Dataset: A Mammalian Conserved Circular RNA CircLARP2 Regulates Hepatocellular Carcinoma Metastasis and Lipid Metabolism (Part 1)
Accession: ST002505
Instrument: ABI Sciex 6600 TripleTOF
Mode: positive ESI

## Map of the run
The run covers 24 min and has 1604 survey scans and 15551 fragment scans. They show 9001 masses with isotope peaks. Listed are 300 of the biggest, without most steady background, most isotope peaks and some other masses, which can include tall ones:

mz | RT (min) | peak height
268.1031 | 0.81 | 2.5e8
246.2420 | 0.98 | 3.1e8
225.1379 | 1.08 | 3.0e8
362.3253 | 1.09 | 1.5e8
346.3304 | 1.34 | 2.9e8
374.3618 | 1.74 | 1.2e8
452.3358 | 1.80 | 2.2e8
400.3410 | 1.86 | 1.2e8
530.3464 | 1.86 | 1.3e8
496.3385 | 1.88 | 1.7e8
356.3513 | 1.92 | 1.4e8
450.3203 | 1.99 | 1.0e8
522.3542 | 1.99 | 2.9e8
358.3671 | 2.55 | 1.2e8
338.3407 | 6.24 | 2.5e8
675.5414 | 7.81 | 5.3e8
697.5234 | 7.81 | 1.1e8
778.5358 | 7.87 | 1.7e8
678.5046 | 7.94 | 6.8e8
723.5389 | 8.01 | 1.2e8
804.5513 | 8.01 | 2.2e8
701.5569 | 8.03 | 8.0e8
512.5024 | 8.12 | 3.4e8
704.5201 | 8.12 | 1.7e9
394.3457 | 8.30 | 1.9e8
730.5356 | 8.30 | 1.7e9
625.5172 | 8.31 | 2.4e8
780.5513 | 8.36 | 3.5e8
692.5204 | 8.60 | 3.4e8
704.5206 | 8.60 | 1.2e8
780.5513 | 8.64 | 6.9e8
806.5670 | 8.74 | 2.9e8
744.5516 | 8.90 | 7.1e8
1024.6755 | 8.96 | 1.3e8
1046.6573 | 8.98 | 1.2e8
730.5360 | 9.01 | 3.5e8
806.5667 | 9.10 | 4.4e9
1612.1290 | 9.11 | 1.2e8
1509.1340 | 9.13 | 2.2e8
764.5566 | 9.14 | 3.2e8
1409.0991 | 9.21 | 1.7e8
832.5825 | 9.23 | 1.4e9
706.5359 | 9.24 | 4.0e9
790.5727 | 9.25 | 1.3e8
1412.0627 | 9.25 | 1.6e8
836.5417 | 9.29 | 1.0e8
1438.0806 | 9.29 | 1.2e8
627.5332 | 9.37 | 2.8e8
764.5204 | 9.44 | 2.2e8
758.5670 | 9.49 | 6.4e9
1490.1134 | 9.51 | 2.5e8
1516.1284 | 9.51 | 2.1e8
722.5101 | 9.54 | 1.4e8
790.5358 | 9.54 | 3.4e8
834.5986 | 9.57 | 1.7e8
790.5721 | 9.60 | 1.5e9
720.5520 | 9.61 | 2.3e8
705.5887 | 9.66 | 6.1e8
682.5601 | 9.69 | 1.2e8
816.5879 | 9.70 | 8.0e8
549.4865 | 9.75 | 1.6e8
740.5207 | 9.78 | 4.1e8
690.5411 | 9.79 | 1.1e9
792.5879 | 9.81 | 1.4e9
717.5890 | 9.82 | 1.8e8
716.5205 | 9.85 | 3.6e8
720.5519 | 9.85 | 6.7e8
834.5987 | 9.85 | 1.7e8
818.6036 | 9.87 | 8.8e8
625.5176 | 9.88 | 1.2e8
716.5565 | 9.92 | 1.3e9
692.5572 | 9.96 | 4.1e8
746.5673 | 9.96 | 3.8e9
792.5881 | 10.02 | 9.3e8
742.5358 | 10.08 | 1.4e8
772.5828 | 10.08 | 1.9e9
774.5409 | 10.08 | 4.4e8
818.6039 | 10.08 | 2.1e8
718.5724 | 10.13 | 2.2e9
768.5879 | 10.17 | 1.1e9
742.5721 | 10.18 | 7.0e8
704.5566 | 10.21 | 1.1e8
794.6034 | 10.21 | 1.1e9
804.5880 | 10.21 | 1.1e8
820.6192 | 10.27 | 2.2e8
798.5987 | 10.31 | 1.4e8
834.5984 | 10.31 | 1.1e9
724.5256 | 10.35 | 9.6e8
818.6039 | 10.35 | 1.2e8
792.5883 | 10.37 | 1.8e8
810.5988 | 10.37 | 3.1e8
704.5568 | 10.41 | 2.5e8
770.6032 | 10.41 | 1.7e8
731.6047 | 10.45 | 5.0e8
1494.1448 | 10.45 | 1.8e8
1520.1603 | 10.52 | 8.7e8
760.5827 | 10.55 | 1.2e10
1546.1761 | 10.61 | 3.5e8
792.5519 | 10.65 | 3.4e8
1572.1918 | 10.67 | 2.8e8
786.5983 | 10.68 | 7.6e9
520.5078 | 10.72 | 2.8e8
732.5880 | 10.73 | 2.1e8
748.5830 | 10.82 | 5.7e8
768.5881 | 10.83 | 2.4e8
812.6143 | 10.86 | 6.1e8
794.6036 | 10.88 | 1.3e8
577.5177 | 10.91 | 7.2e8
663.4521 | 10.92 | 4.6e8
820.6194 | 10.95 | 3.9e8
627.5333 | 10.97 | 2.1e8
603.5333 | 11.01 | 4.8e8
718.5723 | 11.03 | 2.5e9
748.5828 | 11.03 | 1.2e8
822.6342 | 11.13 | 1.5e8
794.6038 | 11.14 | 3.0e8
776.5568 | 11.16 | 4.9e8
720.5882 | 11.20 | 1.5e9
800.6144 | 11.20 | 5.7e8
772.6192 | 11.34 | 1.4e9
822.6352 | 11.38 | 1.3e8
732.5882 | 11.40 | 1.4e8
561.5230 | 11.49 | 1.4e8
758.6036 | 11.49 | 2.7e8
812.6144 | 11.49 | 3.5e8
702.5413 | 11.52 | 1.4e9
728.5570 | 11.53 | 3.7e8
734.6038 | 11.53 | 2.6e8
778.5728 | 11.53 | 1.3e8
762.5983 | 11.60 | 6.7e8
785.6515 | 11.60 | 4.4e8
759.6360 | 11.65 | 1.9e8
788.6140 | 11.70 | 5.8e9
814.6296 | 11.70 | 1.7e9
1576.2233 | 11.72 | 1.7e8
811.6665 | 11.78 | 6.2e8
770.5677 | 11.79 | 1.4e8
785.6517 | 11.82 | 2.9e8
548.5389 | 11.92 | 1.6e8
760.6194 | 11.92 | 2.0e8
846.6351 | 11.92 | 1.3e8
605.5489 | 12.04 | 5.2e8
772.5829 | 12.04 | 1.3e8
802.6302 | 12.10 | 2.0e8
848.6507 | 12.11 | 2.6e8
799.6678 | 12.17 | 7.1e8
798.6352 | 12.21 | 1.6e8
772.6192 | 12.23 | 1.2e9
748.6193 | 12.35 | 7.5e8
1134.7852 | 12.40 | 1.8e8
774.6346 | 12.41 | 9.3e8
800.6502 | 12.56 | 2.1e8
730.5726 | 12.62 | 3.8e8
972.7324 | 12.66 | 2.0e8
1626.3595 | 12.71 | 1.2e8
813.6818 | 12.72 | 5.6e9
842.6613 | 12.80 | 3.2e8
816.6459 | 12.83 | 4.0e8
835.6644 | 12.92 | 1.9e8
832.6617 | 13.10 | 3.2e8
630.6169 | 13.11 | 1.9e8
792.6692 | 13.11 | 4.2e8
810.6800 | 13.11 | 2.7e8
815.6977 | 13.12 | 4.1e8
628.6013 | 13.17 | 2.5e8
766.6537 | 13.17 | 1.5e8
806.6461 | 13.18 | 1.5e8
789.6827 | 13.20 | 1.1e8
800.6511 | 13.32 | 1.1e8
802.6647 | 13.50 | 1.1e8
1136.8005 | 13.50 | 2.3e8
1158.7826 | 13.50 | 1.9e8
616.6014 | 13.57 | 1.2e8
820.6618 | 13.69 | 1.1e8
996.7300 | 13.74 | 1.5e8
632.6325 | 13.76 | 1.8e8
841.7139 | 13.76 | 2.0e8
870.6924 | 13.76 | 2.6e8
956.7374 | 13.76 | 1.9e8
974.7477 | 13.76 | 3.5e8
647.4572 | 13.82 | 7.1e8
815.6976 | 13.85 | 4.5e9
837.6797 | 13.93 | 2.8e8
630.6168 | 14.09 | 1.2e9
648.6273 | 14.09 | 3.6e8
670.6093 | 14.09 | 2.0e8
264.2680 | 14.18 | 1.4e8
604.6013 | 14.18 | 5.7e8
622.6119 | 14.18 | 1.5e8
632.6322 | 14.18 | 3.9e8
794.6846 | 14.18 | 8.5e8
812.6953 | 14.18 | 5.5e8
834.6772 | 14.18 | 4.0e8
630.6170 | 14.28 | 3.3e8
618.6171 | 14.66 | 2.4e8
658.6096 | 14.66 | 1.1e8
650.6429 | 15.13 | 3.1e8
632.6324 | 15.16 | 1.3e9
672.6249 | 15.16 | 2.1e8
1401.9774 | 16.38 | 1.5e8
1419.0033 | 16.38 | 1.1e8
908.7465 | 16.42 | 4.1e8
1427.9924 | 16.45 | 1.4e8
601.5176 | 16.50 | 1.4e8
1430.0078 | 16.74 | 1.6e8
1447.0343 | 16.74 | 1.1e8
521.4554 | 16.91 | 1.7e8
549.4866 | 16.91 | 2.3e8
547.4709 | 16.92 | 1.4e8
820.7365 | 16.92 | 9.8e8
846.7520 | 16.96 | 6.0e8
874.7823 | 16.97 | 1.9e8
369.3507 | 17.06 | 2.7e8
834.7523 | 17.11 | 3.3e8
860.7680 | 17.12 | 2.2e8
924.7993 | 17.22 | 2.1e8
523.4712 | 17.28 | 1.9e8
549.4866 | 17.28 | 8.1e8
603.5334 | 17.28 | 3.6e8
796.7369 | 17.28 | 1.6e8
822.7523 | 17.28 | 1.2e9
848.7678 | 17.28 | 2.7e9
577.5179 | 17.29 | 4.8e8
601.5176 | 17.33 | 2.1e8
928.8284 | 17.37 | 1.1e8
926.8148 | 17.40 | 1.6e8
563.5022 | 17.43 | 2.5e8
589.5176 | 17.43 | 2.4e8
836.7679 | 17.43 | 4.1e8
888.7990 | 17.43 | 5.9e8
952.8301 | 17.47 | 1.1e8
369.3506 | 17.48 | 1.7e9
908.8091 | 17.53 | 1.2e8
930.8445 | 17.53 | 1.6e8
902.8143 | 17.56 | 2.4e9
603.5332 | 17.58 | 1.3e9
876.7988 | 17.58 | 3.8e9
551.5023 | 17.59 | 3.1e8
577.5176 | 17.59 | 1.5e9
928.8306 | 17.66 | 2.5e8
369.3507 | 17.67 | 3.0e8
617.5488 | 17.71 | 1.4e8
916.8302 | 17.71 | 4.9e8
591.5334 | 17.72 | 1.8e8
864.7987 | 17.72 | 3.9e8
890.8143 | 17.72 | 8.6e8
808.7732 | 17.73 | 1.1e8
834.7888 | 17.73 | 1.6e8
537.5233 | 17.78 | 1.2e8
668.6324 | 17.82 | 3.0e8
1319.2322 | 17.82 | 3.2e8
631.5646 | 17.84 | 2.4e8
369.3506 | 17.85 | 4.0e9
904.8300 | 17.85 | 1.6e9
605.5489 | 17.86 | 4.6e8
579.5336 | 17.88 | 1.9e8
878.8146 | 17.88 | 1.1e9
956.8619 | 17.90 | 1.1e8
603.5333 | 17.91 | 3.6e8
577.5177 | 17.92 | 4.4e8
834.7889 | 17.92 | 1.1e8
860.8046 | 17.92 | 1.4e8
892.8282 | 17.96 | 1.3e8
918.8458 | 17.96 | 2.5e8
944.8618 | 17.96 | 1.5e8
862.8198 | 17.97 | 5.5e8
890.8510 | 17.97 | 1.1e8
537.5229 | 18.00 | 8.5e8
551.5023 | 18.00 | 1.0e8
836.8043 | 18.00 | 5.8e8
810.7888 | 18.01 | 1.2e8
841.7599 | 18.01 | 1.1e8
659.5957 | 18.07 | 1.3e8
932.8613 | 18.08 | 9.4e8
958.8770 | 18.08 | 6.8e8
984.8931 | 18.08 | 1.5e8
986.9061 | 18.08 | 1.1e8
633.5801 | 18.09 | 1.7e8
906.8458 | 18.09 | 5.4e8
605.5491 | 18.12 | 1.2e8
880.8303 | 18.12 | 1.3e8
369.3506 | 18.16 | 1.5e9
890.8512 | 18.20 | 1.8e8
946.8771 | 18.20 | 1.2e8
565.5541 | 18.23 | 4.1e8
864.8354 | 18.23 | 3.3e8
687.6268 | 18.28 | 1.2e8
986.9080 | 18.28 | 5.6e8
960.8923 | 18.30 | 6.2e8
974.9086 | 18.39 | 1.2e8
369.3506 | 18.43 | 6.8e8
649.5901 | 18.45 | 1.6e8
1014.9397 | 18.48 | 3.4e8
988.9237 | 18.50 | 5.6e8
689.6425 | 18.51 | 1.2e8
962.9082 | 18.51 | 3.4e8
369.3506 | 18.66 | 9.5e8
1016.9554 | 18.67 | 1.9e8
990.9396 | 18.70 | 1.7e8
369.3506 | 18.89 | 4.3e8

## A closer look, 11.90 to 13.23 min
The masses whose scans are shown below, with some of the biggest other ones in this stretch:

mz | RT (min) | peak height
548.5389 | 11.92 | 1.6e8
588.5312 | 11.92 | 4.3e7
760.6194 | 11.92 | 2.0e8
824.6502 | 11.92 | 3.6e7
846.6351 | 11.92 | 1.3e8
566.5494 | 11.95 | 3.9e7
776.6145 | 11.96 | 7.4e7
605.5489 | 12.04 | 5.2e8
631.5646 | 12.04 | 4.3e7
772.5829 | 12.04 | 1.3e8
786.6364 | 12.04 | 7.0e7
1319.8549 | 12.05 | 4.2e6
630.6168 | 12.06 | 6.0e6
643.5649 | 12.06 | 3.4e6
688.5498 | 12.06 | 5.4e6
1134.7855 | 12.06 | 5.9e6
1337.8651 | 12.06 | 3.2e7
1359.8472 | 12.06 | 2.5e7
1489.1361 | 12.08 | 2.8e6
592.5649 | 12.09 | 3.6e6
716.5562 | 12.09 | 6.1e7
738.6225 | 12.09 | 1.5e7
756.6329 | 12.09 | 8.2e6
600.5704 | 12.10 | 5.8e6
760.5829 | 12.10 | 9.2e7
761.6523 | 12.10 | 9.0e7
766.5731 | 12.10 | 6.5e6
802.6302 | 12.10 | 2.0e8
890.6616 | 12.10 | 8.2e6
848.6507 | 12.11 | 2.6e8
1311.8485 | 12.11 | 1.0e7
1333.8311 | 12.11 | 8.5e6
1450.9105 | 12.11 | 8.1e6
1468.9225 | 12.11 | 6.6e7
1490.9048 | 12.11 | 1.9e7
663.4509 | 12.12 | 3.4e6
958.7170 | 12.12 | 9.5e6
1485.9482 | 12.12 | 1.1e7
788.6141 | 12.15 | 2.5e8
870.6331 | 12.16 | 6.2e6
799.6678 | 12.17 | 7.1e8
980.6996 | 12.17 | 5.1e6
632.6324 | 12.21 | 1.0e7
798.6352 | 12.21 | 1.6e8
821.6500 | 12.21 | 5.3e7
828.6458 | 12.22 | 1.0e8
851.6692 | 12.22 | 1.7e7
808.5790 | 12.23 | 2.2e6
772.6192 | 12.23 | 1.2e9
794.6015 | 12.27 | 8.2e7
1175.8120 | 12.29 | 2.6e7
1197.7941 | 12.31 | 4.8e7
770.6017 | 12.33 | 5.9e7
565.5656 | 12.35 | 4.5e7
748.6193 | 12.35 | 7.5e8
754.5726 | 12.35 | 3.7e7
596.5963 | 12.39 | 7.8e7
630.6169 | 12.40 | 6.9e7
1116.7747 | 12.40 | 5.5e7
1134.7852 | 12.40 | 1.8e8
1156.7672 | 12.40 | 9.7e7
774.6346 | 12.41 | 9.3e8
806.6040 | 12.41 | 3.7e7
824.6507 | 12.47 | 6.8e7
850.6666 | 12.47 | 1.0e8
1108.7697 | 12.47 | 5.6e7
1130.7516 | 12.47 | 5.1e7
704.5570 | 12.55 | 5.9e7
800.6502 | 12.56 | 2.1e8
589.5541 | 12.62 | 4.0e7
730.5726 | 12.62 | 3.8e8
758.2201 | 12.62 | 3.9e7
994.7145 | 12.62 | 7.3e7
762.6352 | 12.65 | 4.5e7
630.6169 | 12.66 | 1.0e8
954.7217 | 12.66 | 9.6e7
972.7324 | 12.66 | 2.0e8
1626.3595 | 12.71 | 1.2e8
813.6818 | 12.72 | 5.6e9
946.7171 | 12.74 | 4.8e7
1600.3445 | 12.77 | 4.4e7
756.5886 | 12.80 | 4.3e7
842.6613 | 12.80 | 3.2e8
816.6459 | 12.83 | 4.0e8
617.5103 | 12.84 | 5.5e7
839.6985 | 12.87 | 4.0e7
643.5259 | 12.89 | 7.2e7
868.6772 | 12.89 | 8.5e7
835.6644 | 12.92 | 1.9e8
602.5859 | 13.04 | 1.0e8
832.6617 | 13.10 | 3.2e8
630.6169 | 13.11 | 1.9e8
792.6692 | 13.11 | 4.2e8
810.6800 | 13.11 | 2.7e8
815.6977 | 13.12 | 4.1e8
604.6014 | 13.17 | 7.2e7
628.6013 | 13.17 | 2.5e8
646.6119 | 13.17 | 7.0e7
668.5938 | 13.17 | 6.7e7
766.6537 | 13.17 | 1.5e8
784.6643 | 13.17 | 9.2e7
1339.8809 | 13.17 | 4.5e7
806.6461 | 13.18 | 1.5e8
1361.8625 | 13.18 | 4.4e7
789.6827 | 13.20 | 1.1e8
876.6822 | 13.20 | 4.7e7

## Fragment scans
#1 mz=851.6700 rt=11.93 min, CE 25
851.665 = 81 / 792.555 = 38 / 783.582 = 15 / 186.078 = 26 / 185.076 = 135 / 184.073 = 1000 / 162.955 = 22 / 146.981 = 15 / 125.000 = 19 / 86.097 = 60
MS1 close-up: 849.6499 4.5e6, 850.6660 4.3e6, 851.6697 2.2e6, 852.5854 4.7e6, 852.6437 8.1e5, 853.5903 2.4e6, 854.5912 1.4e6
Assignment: Probably PC O-42:5, C50H92NO7P, as [M+H]+. The selected precursor is its M+1 isotope peak.

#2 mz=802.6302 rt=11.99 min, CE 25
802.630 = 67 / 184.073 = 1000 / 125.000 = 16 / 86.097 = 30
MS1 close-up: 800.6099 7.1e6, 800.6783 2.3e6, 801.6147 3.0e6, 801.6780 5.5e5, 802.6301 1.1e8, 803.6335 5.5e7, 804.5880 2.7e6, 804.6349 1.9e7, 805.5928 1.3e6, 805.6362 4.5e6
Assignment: [M+H]+ of PC 37:1, C45H88NO8P.
Peak formulas, by exact mass:
  802.630 C45H89NO8P+ precursor
  184.073 C5H15NO4P+

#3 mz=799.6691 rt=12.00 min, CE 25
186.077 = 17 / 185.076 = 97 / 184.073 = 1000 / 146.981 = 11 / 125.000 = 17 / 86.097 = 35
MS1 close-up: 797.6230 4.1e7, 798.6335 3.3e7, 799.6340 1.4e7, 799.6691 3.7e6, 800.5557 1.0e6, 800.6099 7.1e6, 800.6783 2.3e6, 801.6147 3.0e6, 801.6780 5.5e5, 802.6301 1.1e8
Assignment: [M+H]+ of SM 41:2;O2, C46H91N2O6P.
Peak formulas, by exact mass:
  184.073 C5H15NO4P+

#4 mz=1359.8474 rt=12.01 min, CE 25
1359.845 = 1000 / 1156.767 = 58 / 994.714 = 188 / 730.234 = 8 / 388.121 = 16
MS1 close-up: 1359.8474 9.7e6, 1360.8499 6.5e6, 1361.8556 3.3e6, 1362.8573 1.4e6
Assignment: Likely formula C68H124N2O23 ([M+Na]+, ion C68H124N2NaO23+).

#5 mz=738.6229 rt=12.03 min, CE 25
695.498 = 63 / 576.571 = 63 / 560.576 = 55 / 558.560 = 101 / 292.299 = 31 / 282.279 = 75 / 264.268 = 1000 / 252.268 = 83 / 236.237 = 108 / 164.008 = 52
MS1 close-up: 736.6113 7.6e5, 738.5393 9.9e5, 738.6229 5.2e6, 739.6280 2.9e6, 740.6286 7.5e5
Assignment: Probably HexCer 38:1;O2, C44H85NO8, as [M+H-H2O]+.
Peak formulas, by exact mass:
  576.571 C38H74NO2+ loss of C6H10O5
  560.576 C38H74NO+ loss of C6H10O6
  558.560 C38H72NO+ loss of C6H12O6
  282.279 C18H36NO+
  264.268 C18H34N+
  252.268 C17H34N+
  236.237 C16H30N+

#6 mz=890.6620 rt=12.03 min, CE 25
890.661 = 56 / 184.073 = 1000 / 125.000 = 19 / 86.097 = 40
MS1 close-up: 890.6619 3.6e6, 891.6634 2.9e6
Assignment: [M+H]+ of PC 44:6, C52H92NO8P.
Peak formulas, by exact mass:
  890.661 C52H93NO8P+ precursor
  184.073 C5H15NO4P+

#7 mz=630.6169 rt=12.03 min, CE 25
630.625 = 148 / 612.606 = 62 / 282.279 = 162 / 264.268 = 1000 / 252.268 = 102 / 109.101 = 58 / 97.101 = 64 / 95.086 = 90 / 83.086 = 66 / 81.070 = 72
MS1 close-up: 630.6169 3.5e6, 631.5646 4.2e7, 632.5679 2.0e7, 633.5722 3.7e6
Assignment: Ion formula C42H80NO2+; adduct and structure open. Likely class: Sphingolipids.
Peak formulas, by exact mass:
  630.625 C42H80NO2+ precursor
  282.279 C18H36NO+
  264.268 C18H34N+
  252.268 C17H34N+
  109.101 C8H13+
  97.101 C7H13+
  95.086 C7H11+
  83.086 C6H11+
  81.070 C6H9+

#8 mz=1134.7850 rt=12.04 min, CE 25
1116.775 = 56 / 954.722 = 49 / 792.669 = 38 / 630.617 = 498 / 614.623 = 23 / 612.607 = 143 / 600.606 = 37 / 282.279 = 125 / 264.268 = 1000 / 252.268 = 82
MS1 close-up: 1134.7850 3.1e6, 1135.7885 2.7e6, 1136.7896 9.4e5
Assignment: Likely formula C60H111NO18 ([M+H]+, ion C60H112NO18+). Likely class: Sphingolipids.
Peak formulas, by exact mass:
  1116.775 C60H110NO17+ loss of H2O
  630.617 C42H80NO2+
  282.279 C18H36NO+
  264.268 C18H34N+
  252.268 C17H34N+

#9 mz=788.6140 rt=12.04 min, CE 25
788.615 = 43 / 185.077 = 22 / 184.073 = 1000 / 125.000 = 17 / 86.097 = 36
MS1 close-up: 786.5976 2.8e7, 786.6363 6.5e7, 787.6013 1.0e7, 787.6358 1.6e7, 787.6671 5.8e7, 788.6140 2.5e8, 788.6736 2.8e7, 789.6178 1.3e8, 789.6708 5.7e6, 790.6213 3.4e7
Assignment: [M+H]+ of PC 36:1, C44H86NO8P.
Peak formulas, by exact mass:
  788.615 C44H87NO8P+ precursor
  184.073 C5H15NO4P+

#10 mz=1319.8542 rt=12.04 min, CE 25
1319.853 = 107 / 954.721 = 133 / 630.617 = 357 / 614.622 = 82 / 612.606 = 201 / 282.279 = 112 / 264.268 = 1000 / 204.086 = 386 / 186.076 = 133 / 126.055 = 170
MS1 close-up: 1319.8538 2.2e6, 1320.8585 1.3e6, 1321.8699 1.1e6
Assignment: [M+H-H2O]+ of C68H124N2O23; a weak lead is GA1 d18:1/24:1, CCCCCCCCC=CCCCCCCCCCCCCCC(=O)NC(COC1OC(CO)C(OC2OC(CO)C(OC3OC(CO)C(O)C(OC4OC(CO)C(O)C(O)C4O)C3NC(C)=O)C(O)C2O)C(O)C1O)C(O)C=CCCCCCCCCCCCCC or something close to it. Likely class: Sphingolipids.
Peak formulas, by exact mass:
  1319.853 C68H123N2O22+ precursor
  282.279 C18H36NO+
  264.268 C18H34N+
  204.086 C8H14NO5+
  186.076 C8H12NO4+
  126.055 C6H8NO2+

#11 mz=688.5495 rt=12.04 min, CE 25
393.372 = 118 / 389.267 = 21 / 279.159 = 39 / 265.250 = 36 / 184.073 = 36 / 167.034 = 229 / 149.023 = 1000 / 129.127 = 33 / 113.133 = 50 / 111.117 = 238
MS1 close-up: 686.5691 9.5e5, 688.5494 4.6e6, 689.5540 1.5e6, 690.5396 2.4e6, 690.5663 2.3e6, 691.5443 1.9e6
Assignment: Small ions: 149.023 C8H5O3+, 113.133 C8H17+, 111.117 C8H15+.

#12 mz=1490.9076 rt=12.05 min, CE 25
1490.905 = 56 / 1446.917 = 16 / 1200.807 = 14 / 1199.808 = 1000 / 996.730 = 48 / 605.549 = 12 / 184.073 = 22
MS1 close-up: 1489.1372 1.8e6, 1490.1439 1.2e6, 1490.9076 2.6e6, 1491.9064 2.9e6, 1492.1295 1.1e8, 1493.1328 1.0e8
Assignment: Likely formula C73H133N3O26 ([M+Na]+, ion C73H133N3NaO26+).
Peak formulas, by exact mass:
  1490.905 C73H133N3NaO26+ precursor
  1199.808 C58H119O24+
Chance of each structure for C73H133N3O26 [M+Na]+:
  GM2 d18:1/24:0, CCCCCCCCCCCCCC=CC(O)C(COC1OC(CO)C(OC2OC(CO)C(OC3OC(CO)C(O)C(O)C3NC(C)=O)C(OC3(C(=O)O)CC(O)C(NC(C)=O)C(C(O)C(O)CO)O3)C2O)C(O)C1O)NC(=O)CCCCCCCCCCCCCCCCCCCCCCC 0.15
  GM2 d20:1/22:0, CCCCCCCCCCCCCCCC=CC(O)C(COC1OC(CO)C(OC2OC(CO)C(OC3OC(CO)C(O)C(O)C3NC(C)=O)C(OC3(C(=O)O)CC(O)C(NC(C)=O)C(C(O)C(O)CO)O3)C2O)C(O)C1O)NC(=O)CCCCCCCCCCCCCCCCCCCCC 0.04
  not listed 0.81

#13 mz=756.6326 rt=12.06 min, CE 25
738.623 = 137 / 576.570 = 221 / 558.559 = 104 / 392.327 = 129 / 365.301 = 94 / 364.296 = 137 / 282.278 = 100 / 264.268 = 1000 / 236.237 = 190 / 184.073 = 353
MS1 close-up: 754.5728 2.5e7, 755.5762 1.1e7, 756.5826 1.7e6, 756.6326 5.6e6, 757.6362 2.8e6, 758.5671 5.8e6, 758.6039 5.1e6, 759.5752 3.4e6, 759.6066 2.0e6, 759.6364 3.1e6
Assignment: Comes out with scan 5, and together they fit one molecule, C44H85NO8, as [M+H-H2O]+ there and [M+H]+ here. [M+H]+ of HexCer 18:1;O2/20:0, C44H85NO8 (rule-based lipid annotation). Double-bond positions are not determined.
Peak formulas, by exact mass:
  738.623 C44H84NO7+ loss of H2O
  576.570 C38H74NO2+ loss of C6H12O6
  282.278 C18H36NO+
  264.268 C18H34N+
  236.237 C16H30N+

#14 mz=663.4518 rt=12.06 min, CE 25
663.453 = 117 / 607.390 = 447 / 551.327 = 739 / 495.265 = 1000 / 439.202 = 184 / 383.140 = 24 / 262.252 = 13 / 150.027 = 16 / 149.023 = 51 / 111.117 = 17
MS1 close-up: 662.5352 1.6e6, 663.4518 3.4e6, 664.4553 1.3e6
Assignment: [M+H]+ of Tris(2,4-di-tert-butylphenyl)phosphate (C42H63O4P); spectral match. c1(C(C)(C)C)cc(C(C)(C)C)ccc1OP(=O)(Oc1ccc(C(C)(C)C)cc1C(C)(C)C)Oc1ccc(C(C)(C)C)cc1C(C)(C)C. Class: Organic phosphoric acids and derivatives.
Peak formulas, by exact mass:
  663.453 C42H64O4P+ precursor
  607.390 C38H56O4P+ loss of C4H8
  551.327 C34H48O4P+ loss of C8H16
  495.265 C30H40O4P+ loss of C12H24

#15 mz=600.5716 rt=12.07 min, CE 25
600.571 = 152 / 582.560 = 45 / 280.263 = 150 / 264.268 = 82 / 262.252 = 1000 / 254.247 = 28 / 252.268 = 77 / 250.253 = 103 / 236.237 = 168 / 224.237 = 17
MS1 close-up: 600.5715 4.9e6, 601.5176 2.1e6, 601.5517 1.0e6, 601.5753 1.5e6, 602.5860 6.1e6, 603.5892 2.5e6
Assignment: Probably Cer 40:3;O2, C40H75NO3, as [M+H-H2O]+.
Peak formulas, by exact mass:
  600.571 C40H74NO2+ precursor
  582.560 C40H72NO+ loss of H2O
  280.263 C18H34NO+
  264.268 C18H34N+
  262.252 C18H32N+
  252.268 C17H34N+
  250.253 C17H32N+
  236.237 C16H30N+

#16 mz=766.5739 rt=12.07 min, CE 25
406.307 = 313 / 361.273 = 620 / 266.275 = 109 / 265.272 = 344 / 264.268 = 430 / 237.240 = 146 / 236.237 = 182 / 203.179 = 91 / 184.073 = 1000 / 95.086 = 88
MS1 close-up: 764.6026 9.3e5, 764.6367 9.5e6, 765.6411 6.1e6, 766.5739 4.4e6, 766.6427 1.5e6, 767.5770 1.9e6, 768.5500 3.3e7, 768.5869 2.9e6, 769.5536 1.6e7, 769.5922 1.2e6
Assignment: Ion formula probably C44H81NO7P+.
Peak formulas, by exact mass:
  406.307 C21H45NO4P+
  361.273 C23H37O3+
  264.268 C18H34N+
  236.237 C16H30N+
  203.179 C15H23+
  184.073 C5H15NO4P+
  95.086 C7H11+

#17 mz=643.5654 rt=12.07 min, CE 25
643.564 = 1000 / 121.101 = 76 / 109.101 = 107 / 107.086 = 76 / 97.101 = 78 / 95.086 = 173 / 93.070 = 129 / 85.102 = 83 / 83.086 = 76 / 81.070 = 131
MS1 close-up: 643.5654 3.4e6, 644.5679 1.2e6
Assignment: Ion formula probably C42H75O4+.
Peak formulas, by exact mass:
  643.564 C42H75O4+ precursor
  121.101 C9H13+
  109.101 C8H13+
  107.086 C8H11+
  97.101 C7H13+
  95.086 C7H11+
  93.070 C7H9+
  85.102 C6H13+
  83.086 C6H11+
  81.070 C6H9+

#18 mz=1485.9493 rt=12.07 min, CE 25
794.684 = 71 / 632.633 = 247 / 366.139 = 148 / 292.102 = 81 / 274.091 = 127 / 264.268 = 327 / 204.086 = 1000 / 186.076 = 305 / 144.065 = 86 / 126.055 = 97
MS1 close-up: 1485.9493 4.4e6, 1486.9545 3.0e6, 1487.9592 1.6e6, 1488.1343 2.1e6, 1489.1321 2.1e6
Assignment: Comes out with scan 12, and the two masses fit one molecule, C73H133N3O26, as [M+Na]+ there and [M+NH4]+ here. [M+NH4]+ of C73H133N3O26; a weak lead is GM2 d18:1/24:0, CCCCCCCCCCCCCC=CC(O)C(COC1OC(CO)C(OC2OC(CO)C(OC3OC(CO)C(O)C(O)C3NC(C)=O)C(OC3(C(=O)O)CC(O)C(NC(C)=O)C(C(O)C(O)CO)O3)C2O)C(O)C1O)NC(=O)CCCCCCCCCCCCCCCCCCCCCCC or something close to it.
Peak formulas, by exact mass:
  366.139 C14H24NO10+
  274.091 C9H14N4O6+•
  264.268 C18H34N+
  204.086 C8H14NO5+
  186.076 C8H12NO4+
  144.065 C6H10NO3+
  126.055 C6H8NO2+
Chance of each structure for C73H133N3O26 [M+NH4]+:
  GM2 d18:1/24:0, CCCCCCCCCCCCCC=CC(O)C(COC1OC(CO)C(OC2OC(CO)C(OC3OC(CO)C(O)C(O)C3NC(C)=O)C(OC3(C(=O)O)CC(O)C(NC(C)=O)C(C(O)C(O)CO)O3)C2O)C(O)C1O)NC(=O)CCCCCCCCCCCCCCCCCCCCCCC 0.15
  not listed 0.85

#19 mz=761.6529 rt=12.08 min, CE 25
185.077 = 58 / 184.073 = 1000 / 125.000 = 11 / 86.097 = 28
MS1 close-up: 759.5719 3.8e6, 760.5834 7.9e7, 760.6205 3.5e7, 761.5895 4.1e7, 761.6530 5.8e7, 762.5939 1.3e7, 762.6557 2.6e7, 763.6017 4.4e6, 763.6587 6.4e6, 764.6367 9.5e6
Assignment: Likely formula C43H89N2O6P ([M+H]+, ion C43H90N2O6P+).
Peak formulas, by exact mass:
  184.073 C5H15NO4P+

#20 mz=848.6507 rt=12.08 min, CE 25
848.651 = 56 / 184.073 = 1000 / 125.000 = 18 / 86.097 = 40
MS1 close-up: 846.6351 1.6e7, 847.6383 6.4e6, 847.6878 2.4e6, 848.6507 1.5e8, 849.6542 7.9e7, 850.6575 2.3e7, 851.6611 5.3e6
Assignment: Likely formula C50H90NO7P ([M+H]+, ion C50H91NO7P+). Likely class: Glycerophospholipids.
Peak formulas, by exact mass:
  848.651 C50H91NO7P+ precursor
  184.073 C5H15NO4P+

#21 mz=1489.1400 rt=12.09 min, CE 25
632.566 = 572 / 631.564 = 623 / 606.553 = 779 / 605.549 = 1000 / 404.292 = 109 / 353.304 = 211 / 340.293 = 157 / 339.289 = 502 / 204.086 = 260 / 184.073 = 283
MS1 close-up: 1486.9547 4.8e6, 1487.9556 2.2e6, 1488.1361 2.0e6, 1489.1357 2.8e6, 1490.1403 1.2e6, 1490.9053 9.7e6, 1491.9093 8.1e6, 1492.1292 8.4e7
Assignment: No confident match or formula.

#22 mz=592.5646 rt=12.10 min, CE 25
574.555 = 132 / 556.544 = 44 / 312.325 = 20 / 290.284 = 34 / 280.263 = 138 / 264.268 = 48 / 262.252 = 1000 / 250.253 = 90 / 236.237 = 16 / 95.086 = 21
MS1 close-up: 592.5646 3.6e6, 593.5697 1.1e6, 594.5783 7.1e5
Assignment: Probably Cer 38:2;O2, C38H73NO3, as [M+H]+.
Peak formulas, by exact mass:
  574.555 C38H72NO2+ loss of H2O
  556.544 C38H70NO+ loss of 2 H2O
  280.263 C18H34NO+
  264.268 C18H34N+
  262.252 C18H32N+
  250.253 C17H32N+

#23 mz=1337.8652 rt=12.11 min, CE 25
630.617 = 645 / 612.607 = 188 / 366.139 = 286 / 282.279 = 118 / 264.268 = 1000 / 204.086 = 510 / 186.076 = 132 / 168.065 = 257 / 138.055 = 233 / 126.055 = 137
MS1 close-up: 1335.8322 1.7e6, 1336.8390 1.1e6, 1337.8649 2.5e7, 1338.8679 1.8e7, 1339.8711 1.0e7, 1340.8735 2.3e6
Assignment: Elutes with scan 10, and the two masses fit one molecule, C68H124N2O23, as [M+H-H2O]+ there and [M+H]+ here. The ion is then C68H125N2O23+.
Peak formulas, by exact mass:
  366.139 C14H24NO10+
  282.279 C18H36NO+
  264.268 C18H34N+
  204.086 C8H14NO5+
  186.076 C8H12NO4+
  168.065 C8H10NO3+
  138.055 C7H8NO2+
  126.055 C6H8NO2+
Chance of each structure for C68H124N2O23 [M+H]+:
  Gb4Cer d18:1/24:1, CCCCCCCCC=CCCCCCCCCCCCCCC(=O)NC(COC1OC(CO)C(OC2OC(CO)C(OC3OC(CO)C(O)C(OC4OC(CO)C(O)C(O)C4NC(C)=O)C3O)C(O)C2O)C(O)C1O)C(O)C=CCCCCCCCCCCCCC 0.11
  GA1 d18:1/24:1, CCCCCCCCC=CCCCCCCCCCCCCCC(=O)NC(COC1OC(CO)C(OC2OC(CO)C(OC3OC(CO)C(O)C(OC4OC(CO)C(O)C(O)C4O)C3NC(C)=O)C(O)C2O)C(O)C1O)C(O)C=CCCCCCCCCCCCCC 0.03
  not listed 0.86

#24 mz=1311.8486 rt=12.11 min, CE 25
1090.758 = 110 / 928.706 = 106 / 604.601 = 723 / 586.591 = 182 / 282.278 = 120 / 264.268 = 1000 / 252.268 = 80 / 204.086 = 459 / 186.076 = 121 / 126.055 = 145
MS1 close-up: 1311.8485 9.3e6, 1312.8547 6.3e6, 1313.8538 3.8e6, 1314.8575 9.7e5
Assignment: [M+H]+ of C66H122N2O23; a weak lead is GA1 d18:1/22:0, CCCCCCCCCCCCCC=CC(O)C(COC1OC(CO)C(OC2OC(CO)C(OC3OC(CO)C(O)C(OC4OC(CO)C(O)C(O)C4O)C3NC(C)=O)C(O)C2O)C(O)C1O)NC(=O)CCCCCCCCCCCCCCCCCCCCC or something close to it. Likely class: Sphingolipids.
Peak formulas, by exact mass:
  264.268 C18H34N+
  252.268 C17H34N+
  204.086 C8H14NO5+
  186.076 C8H12NO4+
  126.055 C6H8NO2+

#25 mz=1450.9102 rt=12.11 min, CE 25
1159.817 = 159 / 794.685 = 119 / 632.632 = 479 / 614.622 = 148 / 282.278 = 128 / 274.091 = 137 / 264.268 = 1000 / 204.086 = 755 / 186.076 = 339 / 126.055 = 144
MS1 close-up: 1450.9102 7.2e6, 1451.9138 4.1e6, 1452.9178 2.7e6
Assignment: Elutes with scan 18, and together they fit one molecule, C73H133N3O26, as [M+NH4]+ there and [M+H-H2O]+ here. That would make the ion C73H132N3O25+.
Peak formulas, by exact mass:
  282.278 C18H36NO+
  274.091 C11H16NO7+
  264.268 C18H34N+
  204.086 C8H14NO5+
  186.076 C8H12NO4+
  126.055 C6H8NO2+

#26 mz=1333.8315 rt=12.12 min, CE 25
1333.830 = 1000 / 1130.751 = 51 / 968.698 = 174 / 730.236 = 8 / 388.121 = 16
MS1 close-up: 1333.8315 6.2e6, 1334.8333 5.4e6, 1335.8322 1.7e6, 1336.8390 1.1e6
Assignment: Comes out with scan 24, and the two masses fit one molecule, C66H122N2O23, as [M+H]+ there and [M+Na]+ here. So this ion is probably C66H122N2NaO23+.

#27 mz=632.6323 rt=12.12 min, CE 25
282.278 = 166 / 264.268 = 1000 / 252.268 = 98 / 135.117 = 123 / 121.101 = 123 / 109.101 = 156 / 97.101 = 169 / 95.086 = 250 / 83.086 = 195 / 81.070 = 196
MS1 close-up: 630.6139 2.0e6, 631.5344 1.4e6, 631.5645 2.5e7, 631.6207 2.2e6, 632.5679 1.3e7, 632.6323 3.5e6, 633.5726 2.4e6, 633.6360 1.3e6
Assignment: Likely formula C42H83NO3 ([M+H-H2O]+, ion C42H82NO2+). Likely class: Sphingolipids. The spectrum may be mixed.
Peak formulas, by exact mass:
  282.278 C18H36NO+
  264.268 C18H34N+
  252.268 C17H34N+
  135.117 C10H15+
  121.101 C9H13+
  109.101 C8H13+
  97.101 C7H13+
  95.086 C7H11+
  83.086 C6H11+
  81.070 C6H9+

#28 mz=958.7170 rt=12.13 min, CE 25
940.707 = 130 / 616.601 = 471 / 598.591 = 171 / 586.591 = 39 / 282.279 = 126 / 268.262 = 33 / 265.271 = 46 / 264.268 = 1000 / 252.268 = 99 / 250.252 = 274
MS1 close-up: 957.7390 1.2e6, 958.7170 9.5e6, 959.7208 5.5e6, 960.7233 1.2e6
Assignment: Tentatively the lipid Hex2Cer 41:2;O2 (C53H99NO13, [M+H]+).
Peak formulas, by exact mass:
  940.707 C53H98NO12+ loss of H2O
  598.591 C41H76NO+
  282.279 C18H36NO+
  264.268 C18H34N+
  252.268 C17H34N+
  250.252 C17H32N+

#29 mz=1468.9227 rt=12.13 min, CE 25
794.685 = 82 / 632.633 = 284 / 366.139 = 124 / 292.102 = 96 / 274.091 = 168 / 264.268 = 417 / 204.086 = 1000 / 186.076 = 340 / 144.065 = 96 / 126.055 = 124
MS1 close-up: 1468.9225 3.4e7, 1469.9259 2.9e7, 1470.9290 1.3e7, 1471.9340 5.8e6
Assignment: Elutes with scan 18, and together they fit one molecule, C73H133N3O26, as [M+NH4]+ there and [M+H]+ here. [M+H]+ of C73H133N3O26; a weak lead is GM2 d18:1/24:0, CCCCCCCCCCCCCC=CC(O)C(COC1OC(CO)C(OC2OC(CO)C(OC3OC(CO)C(O)C(O)C3NC(C)=O)C(OC3(C(=O)O)CC(O)C(NC(C)=O)C(C(O)C(O)CO)O3)C2O)C(O)C1O)NC(=O)CCCCCCCCCCCCCCCCCCCCCCC or something close to it. Likely class: Sphingolipids.
Peak formulas, by exact mass:
  366.139 C14H24NO10+
  292.102 C11H18NO8+
  274.091 C11H16NO7+
  264.268 C18H34N+
  204.086 C8H14NO5+
  186.076 C8H12NO4+
  144.065 C6H10NO3+
  126.055 C6H8NO2+
Chance of each structure for C73H133N3O26 [M+H]+:
  GM2 d18:1/24:0, CCCCCCCCCCCCCC=CC(O)C(COC1OC(CO)C(OC2OC(CO)C(OC3OC(CO)C(O)C(O)C3NC(C)=O)C(OC3(C(=O)O)CC(O)C(NC(C)=O)C(C(O)C(O)CO)O3)C2O)C(O)C1O)NC(=O)CCCCCCCCCCCCCCCCCCCCCCC 0.37
  not listed 0.63

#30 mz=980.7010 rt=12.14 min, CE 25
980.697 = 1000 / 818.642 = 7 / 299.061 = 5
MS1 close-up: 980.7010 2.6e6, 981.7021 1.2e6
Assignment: [M+Na]+ of Hex2Cer 41:2;O2, C53H99NO13. This ion alone may not settle the call.
Peak formulas, by exact mass:
  980.697 C53H99NNaO13+ precursor
  299.061 C9H15O11+

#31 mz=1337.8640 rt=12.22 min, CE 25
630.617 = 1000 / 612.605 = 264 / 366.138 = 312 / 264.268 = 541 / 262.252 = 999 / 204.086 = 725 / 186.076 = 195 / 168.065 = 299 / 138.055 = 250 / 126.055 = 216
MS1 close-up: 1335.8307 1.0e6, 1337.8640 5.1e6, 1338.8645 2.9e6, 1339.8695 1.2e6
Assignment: Comes out with scan 10, and together they fit one molecule, C68H124N2O23, as [M+H-H2O]+ there and [M+H]+ here. The ion is then C68H125N2O23+.
Peak formulas, by exact mass:
  264.268 C18H34N+
  262.252 C18H32N+
  204.086 C8H14NO5+
  186.076 C8H12NO4+
  168.065 C8H10NO3+
  138.055 C7H8NO2+
  126.055 C6H8NO2+

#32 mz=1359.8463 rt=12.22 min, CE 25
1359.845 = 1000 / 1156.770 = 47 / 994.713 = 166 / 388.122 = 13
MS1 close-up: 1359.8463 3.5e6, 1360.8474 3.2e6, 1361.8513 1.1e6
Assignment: Likely formula C68H124N2O23 ([M+Na]+, ion C68H124N2NaO23+).
Peak formulas, by exact mass:
  1359.845 C68H124N2NaO23+ precursor
  1156.770 C60H111NNaO18+
  388.122 C14H23NNaO10+

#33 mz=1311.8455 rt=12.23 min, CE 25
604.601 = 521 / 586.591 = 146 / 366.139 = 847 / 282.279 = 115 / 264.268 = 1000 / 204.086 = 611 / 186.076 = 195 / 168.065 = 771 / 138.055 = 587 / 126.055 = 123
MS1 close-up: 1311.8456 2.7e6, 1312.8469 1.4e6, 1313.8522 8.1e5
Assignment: [M+H]+ of C66H122N2O23; a weak lead is CCCCCCCCCCCCCC=CC(O)C(COC1OC(CO)C(OC2OC(CO)C(O)C(OC3OC(CO)C(O)C(OC4OC(CO)C(O)C(O)C4O)C3NC(C)=O)C2O)C(O)C1O)NC(=O)CCCCCCCCCCCCCCCCCCCCC or something close to it.
Peak formulas, by exact mass:
  282.279 C18H36NO+
  264.268 C18H34N+
  204.086 C8H14NO5+
  186.076 C8H12NO4+
  168.065 C8H10NO3+
  138.055 C7H8NO2+
  126.055 C6H8NO2+

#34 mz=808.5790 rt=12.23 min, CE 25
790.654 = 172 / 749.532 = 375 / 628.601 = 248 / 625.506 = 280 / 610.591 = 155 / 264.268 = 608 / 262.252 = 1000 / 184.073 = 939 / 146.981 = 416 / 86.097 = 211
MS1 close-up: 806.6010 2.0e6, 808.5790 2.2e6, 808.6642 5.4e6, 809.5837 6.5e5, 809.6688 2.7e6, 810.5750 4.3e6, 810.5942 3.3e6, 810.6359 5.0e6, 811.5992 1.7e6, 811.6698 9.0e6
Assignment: Ion formula probably C44H84NNaO8P+. This ion alone may not settle the call. The spectrum may be mixed.
Peak formulas, by exact mass:
  749.532 C41H77NNaO7P+•
  628.601 C40H79NNaO2+ loss of C4H5O6P
  264.268 C18H34N+
  262.252 C18H32N+
  146.981 C2H5NaO4P+
  86.097 C5H12N+

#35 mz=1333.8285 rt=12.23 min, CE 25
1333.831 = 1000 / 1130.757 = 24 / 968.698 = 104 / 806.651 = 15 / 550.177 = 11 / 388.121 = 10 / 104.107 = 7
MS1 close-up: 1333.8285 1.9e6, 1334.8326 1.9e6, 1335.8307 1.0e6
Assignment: Comes out with scan 24, and together they fit one molecule, C66H122N2O23, as [M+H]+ there and [M+Na]+ here. Going by this scan only: [M+Na]+ of C66H122N2O23; a weak lead is CCCCCCCCCCCCCC=CC(O)C(COC1OC(CO)C(OC2OC(CO)C(O)C(OC3OC(CO)C(O)C(OC4OC(CO)C(O)C(O)C4O)C3NC(C)=O)C2O)C(O)C1O)NC(=O)CCCCCCCCCCCCCCCCCCCCC or something close to it. Likely class: Sphingolipids.
Peak formulas, by exact mass:
  1333.831 C66H122N2NaO23+ precursor
  388.121 C14H23NNaO10+
  104.107 C5H14NO+

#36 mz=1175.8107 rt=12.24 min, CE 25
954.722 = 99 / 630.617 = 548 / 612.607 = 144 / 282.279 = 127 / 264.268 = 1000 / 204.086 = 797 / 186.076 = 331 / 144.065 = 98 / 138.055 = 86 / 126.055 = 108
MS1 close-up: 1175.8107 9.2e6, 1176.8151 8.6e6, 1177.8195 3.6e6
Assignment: [M+H]+ of C62H114N2O18; a weak lead is GA2 d18:1/24:1, CCCCCCCCC=CCCCCCCCCCCCCCC(=O)NC(COC1OC(CO)C(OC2OC(CO)C(OC3OC(CO)C(O)C(O)C3NC(C)=O)C(O)C2O)C(O)C1O)C(O)C=CCCCCCCCCCCCCC or something close to it. Likely class: Sphingolipids.
Peak formulas, by exact mass:
  282.279 C18H36NO+
  264.268 C18H34N+
  204.086 C8H14NO5+
  186.076 C8H12NO4+
  144.065 C6H10NO3+
  138.055 C7H8NO2+
  126.055 C6H8NO2+
Chance of each structure for C62H114N2O18 [M+H]+:
  GA2 d18:1/24:1, CCCCCCCCC=CCCCCCCCCCCCCCC(=O)NC(COC1OC(CO)C(OC2OC(CO)C(OC3OC(CO)C(O)C(O)C3NC(C)=O)C(O)C2O)C(O)C1O)C(O)C=CCCCCCCCCCCCCC 0.11
  CCCCCCCCC=CCCCCCCCCCCCCCC(=O)NC(COC1OC(CO)C(OC2OC(CO)C(O)C(OC3OC(CO)C(O)C(O)C3NC(C)=O)C2O)C(O)C1O)C(O)C=CCCCCCCCCCCCCC 0.09
  not listed 0.80

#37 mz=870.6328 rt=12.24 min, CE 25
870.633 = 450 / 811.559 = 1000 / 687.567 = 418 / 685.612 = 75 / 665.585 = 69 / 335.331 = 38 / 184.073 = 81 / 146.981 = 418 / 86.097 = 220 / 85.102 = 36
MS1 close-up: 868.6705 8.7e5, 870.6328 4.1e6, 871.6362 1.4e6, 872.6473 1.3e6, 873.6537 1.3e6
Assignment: Probably PC O-42:6, C50H90NO7P, as [M+Na]+. This ion alone may not settle the call.
Peak formulas, by exact mass:
  870.633 C50H90NNaO7P+ precursor
  811.559 C47H81NaO7P+ loss of C3H9N
  146.981 C2H5NaO4P+
  86.097 C5H12N+

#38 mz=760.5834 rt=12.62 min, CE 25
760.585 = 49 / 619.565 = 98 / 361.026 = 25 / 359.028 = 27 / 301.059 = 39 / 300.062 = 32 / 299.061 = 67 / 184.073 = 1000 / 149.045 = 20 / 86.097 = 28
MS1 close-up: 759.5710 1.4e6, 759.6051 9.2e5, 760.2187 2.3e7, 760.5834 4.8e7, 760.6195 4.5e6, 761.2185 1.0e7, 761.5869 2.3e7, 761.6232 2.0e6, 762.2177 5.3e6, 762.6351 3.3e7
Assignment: Ion formula C42H83NO8P+; adduct and structure open. Likely class: Glycerophospholipids.
Peak formulas, by exact mass:
  760.585 C42H83NO8P+ precursor
  619.565 C40H75O4+ loss of C2H8NO4P
  184.073 C5H15NO4P+

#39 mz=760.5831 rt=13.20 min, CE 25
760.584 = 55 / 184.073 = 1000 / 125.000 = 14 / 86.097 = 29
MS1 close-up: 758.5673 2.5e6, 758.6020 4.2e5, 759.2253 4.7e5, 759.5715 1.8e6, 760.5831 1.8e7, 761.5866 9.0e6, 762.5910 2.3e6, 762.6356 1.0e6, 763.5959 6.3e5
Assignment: Likely formula C42H82NO8P ([M+H]+, ion C42H83NO8P+). Likely class: Glycerophospholipids.
Peak formulas, by exact mass:
  760.584 C42H83NO8P+ precursor
  184.073 C5H15NO4P+

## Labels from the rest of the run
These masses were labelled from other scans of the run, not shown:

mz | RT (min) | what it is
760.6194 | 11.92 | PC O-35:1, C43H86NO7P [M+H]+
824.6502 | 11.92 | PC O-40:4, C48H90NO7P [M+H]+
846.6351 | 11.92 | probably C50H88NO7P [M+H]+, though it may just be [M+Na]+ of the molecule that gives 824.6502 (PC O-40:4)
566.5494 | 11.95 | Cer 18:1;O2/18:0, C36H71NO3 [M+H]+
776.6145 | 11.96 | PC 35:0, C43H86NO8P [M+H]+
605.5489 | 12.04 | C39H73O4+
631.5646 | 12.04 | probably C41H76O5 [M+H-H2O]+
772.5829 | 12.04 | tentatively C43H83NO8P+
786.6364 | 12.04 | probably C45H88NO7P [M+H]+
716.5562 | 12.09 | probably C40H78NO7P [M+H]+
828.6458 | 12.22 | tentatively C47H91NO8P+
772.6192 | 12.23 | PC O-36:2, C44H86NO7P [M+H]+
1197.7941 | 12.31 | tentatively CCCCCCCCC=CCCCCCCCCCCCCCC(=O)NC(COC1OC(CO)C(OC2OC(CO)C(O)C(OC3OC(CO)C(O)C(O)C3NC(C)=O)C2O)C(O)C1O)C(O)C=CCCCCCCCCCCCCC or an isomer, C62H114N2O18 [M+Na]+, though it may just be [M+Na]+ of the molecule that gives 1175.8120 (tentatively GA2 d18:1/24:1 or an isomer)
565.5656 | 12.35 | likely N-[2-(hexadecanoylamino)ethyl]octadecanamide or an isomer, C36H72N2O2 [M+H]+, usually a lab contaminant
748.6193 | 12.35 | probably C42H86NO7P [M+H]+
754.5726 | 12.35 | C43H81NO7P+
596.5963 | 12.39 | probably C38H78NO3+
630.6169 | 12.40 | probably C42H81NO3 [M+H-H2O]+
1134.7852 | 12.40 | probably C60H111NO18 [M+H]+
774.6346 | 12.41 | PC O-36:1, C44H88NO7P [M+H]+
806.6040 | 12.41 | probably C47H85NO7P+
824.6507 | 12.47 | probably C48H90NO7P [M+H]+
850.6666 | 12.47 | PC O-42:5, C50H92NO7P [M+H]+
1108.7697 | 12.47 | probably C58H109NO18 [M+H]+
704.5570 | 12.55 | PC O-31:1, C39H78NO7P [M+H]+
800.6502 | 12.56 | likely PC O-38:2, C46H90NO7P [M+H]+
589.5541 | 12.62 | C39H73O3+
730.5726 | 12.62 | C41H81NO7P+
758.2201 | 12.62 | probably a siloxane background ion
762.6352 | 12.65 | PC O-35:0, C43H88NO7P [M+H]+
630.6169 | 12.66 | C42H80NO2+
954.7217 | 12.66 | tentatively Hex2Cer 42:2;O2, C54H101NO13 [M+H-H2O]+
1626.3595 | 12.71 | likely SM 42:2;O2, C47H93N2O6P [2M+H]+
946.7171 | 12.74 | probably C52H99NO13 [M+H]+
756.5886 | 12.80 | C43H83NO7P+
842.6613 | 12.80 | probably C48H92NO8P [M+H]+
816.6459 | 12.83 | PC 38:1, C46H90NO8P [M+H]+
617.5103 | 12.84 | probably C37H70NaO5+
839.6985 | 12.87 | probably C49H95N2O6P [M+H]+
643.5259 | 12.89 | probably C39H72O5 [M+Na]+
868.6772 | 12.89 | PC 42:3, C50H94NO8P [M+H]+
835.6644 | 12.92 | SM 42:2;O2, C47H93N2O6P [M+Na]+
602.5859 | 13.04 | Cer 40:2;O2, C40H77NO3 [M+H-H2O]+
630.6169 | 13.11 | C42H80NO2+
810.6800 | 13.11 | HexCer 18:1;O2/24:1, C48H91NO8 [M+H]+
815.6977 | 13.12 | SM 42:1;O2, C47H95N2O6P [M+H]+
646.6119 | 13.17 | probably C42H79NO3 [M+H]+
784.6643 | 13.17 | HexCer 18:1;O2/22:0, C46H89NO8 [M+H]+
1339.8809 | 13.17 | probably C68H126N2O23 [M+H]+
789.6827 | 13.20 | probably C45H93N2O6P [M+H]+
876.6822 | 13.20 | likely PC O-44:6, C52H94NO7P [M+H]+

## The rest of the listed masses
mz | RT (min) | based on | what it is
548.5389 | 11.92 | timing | probably [M+H-H2O]+ of the molecule that gives 566.5494 (Cer 18:1;O2/18:0)
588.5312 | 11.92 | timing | probably [M+Na]+ of the molecule that gives 566.5494 (Cer 18:1;O2/18:0)
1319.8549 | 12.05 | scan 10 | tentatively GA1 d18:1/24:1 or an isomer, C68H124N2O23 [M+H-H2O]+
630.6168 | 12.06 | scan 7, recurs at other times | C42H80NO2+ (perhaps background, or a peak's tail)
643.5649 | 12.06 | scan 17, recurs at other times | tentatively C42H75O4+ (perhaps background, or a peak's tail)
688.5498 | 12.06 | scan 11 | unknown
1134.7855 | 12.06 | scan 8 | probably C60H111NO18 [M+H]+
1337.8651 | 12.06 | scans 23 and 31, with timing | probably [M+H]+ of the molecule that gives 1319.8549 (tentatively GA1 d18:1/24:1 or an isomer)
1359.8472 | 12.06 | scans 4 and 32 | probably C68H124N2O23 [M+Na]+
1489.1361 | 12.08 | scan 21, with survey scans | probably an isotope peak of 1488.1357
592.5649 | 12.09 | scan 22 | likely Cer 38:2;O2, C38H73NO3 [M+H]+
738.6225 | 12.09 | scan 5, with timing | probably [M+H-H2O]+ of the molecule that gives 756.6329 (HexCer 18:1;O2/20:0)
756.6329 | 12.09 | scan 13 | HexCer 18:1;O2/20:0, C44H85NO8 [M+H]+
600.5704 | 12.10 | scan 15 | likely Cer 40:3;O2, C40H75NO3 [M+H-H2O]+
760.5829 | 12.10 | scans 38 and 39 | probably C42H82NO8P [M+H]+
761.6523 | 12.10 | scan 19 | probably C43H89N2O6P [M+H]+
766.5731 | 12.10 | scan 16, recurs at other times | tentatively C44H81NO7P+ (perhaps background, or a peak's tail)
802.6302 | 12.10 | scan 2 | PC 37:1, C45H88NO8P [M+H]+
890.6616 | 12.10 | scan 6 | PC 44:6, C52H92NO8P [M+H]+
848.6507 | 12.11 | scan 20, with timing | probably [M+H]+ of the molecule that gives 870.6331 (likely PC O-42:6)
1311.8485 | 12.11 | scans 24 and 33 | tentatively GA1 d18:1/22:0 or an isomer, C66H122N2O23 [M+H]+
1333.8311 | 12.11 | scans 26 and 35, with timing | tentatively CCCCCCCCCCCCCC=CC(O)C(COC1OC(CO)C(OC2OC(CO)C(O)C(OC3OC(CO)C(O)C(OC4OC(CO)C(O)C(O)C4O)C3NC(C)=O)C2O)C(O)C1O)NC(=O)CCCCCCCCCCCCCCCCCCCCC or an isomer, C66H122N2O23 [M+Na]+, though it may just be [M+Na]+ of the molecule that gives 1311.8485 (tentatively GA1 d18:1/22:0 or an isomer)
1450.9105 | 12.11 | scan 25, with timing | probably [M+H-H2O]+ of the molecule that gives 1468.9225 (tentatively GM2 d18:1/24:0 or an isomer)
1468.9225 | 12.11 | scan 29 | tentatively GM2 d18:1/24:0 or an isomer, C73H133N3O26 [M+H]+
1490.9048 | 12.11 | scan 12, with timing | probably [M+Na]+ of the molecule that gives 1468.9225 (tentatively GM2 d18:1/24:0 or an isomer)
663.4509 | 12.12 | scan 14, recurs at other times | putatively Tris(2,4-di-tert-butylphenyl)phosphate, C42H63O4P [M+H]+, usually a lab contaminant (perhaps background, or a peak's tail)
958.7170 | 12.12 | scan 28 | tentatively Hex2Cer 41:2;O2, C53H99NO13 [M+H]+
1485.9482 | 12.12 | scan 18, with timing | probably [M+NH4]+ of the molecule that gives 1468.9225 (tentatively GM2 d18:1/24:0 or an isomer)
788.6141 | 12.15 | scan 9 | PC 36:1, C44H86NO8P [M+H]+
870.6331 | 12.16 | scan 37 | likely PC O-42:6, C50H90NO7P [M+Na]+
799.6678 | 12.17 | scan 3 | SM 41:2;O2, C46H91N2O6P [M+H]+
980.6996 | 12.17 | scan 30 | likely Hex2Cer 41:2;O2, C53H99NO13 [M+Na]+
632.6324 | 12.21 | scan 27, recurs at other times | probably C42H83NO3 [M+H-H2O]+ (the spectrum may be mixed) (perhaps background, or a peak's tail)
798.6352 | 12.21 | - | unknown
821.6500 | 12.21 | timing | probably [M+Na]+ of the molecule that gives 799.6678 (SM 41:2;O2)
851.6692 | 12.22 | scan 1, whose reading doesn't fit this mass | unknown
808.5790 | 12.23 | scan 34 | tentatively C44H84NNaO8P+ (the spectrum may be mixed)
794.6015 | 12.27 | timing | probably [M+Na]+ of the molecule that gives 772.6192 (PC O-36:2)
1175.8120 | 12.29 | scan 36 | tentatively GA2 d18:1/24:1 or an isomer, C62H114N2O18 [M+H]+
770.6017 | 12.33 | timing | probably [M+Na]+ of the molecule that gives 748.6193 (C42H86NO7P)
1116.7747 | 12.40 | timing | probably [M+H-H2O]+ of the molecule that gives 1134.7852 (C60H111NO18)
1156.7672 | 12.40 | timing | probably [M+Na]+ of the molecule that gives 1134.7852 (C60H111NO18)
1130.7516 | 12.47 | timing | probably [M+Na]+ of the molecule that gives 1108.7697 (C58H109NO18)
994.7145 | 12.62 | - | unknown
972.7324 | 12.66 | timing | probably [M+H]+ of the molecule that gives 954.7217 (tentatively Hex2Cer 42:2;O2)
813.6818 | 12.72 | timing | probably [M+H]+ of the molecule that gives 1626.3595 (likely SM 42:2;O2)
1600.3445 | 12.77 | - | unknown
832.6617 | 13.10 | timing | probably [M+Na]+ of the molecule that gives 810.6800 (HexCer 18:1;O2/24:1)
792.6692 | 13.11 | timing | probably [M+H-H2O]+ of the molecule that gives 810.6800 (HexCer 18:1;O2/24:1)
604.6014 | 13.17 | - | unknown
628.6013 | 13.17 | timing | probably [M+H-H2O]+ of the molecule that gives 646.6119 (C42H79NO3)
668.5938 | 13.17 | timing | probably [M+Na]+ of the molecule that gives 646.6119 (C42H79NO3)
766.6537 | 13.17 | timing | probably [M+H-H2O]+ of the molecule that gives 784.6643 (HexCer 18:1;O2/22:0)
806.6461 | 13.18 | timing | probably [M+Na]+ of the molecule that gives 784.6643 (HexCer 18:1;O2/22:0)
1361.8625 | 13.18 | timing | probably [M+Na]+ of the molecule that gives 1339.8809 (C68H126N2O23)

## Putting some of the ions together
- At 11.95 min, 3 masses probably come from one molecule, Cer 18:1;O2/18:0 (C36H71NO3): 566.5494 [M+H]+, 588.5312 [M+Na]+ and 548.5389 [M+H-H2O]+.
- At 12.05 min, 2 masses probably come from one molecule, tentatively GA1 d18:1/24:1 or an isomer (C68H124N2O23): 1319.8549 [M+H-H2O]+ and 1337.8651 [M+H]+.
- At 12.09 min, 2 masses probably come from one molecule, HexCer 18:1;O2/20:0 (C44H85NO8): 756.6329 [M+H]+ and 738.6225 [M+H-H2O]+.
- At 12.11 min, 4 masses probably come from one molecule, tentatively GM2 d18:1/24:0 or an isomer (C73H133N3O26): 1468.9225 [M+H]+, 1490.9048 [M+Na]+, 1485.9482 [M+NH4]+ and 1450.9105 [M+H-H2O]+.
- At 12.16 min, 2 masses probably come from one molecule, likely PC O-42:6 (C50H90NO7P): 870.6331 [M+Na]+ and 848.6507 [M+H]+.
- At 12.17 min, 2 masses probably come from one molecule, SM 41:2;O2 (C46H91N2O6P): 799.6678 [M+H]+ and 821.6500 [M+Na]+.
- At 12.23 min, 2 masses probably come from one molecule, PC O-36:2 (C44H86NO7P): 772.6192 [M+H]+ and 794.6015 [M+Na]+.
- At 12.35 min, 2 masses probably come from one molecule, C42H86NO7P: 748.6193 [M+H]+ and 770.6017 [M+Na]+.
- At 12.40 min, 3 masses probably come from one molecule, C60H111NO18: 1134.7852 [M+H]+, 1156.7672 [M+Na]+ and 1116.7747 [M+H-H2O]+.
- At 12.47 min, 2 masses probably come from one molecule, C58H109NO18: 1108.7697 [M+H]+ and 1130.7516 [M+Na]+.
- At 12.66 min, 2 masses probably come from one molecule, tentatively Hex2Cer 42:2;O2 (C54H101NO13): 954.7217 [M+H-H2O]+ and 972.7324 [M+H]+.
- At 12.71 min, 2 masses probably come from one molecule, likely SM 42:2;O2 (C47H93N2O6P): 1626.3595 [2M+H]+ and 813.6818 [M+H]+.
- At 13.11 min, 3 masses probably come from one molecule, HexCer 18:1;O2/24:1 (C48H91NO8): 810.6800 [M+H]+, 832.6617 [M+Na]+ and 792.6692 [M+H-H2O]+.
- At 13.17 min, 3 masses probably come from one molecule, HexCer 18:1;O2/22:0 (C46H89NO8): 784.6643 [M+H]+, 806.6461 [M+Na]+ and 766.6537 [M+H-H2O]+.
- At 13.17 min, 3 masses probably come from one molecule, C42H79NO3: 646.6119 [M+H]+, 668.5938 [M+Na]+ and 628.6013 [M+H-H2O]+.
- At 13.17 min, 2 masses probably come from one molecule, C68H126N2O23: 1339.8809 [M+H]+ and 1361.8625 [M+Na]+.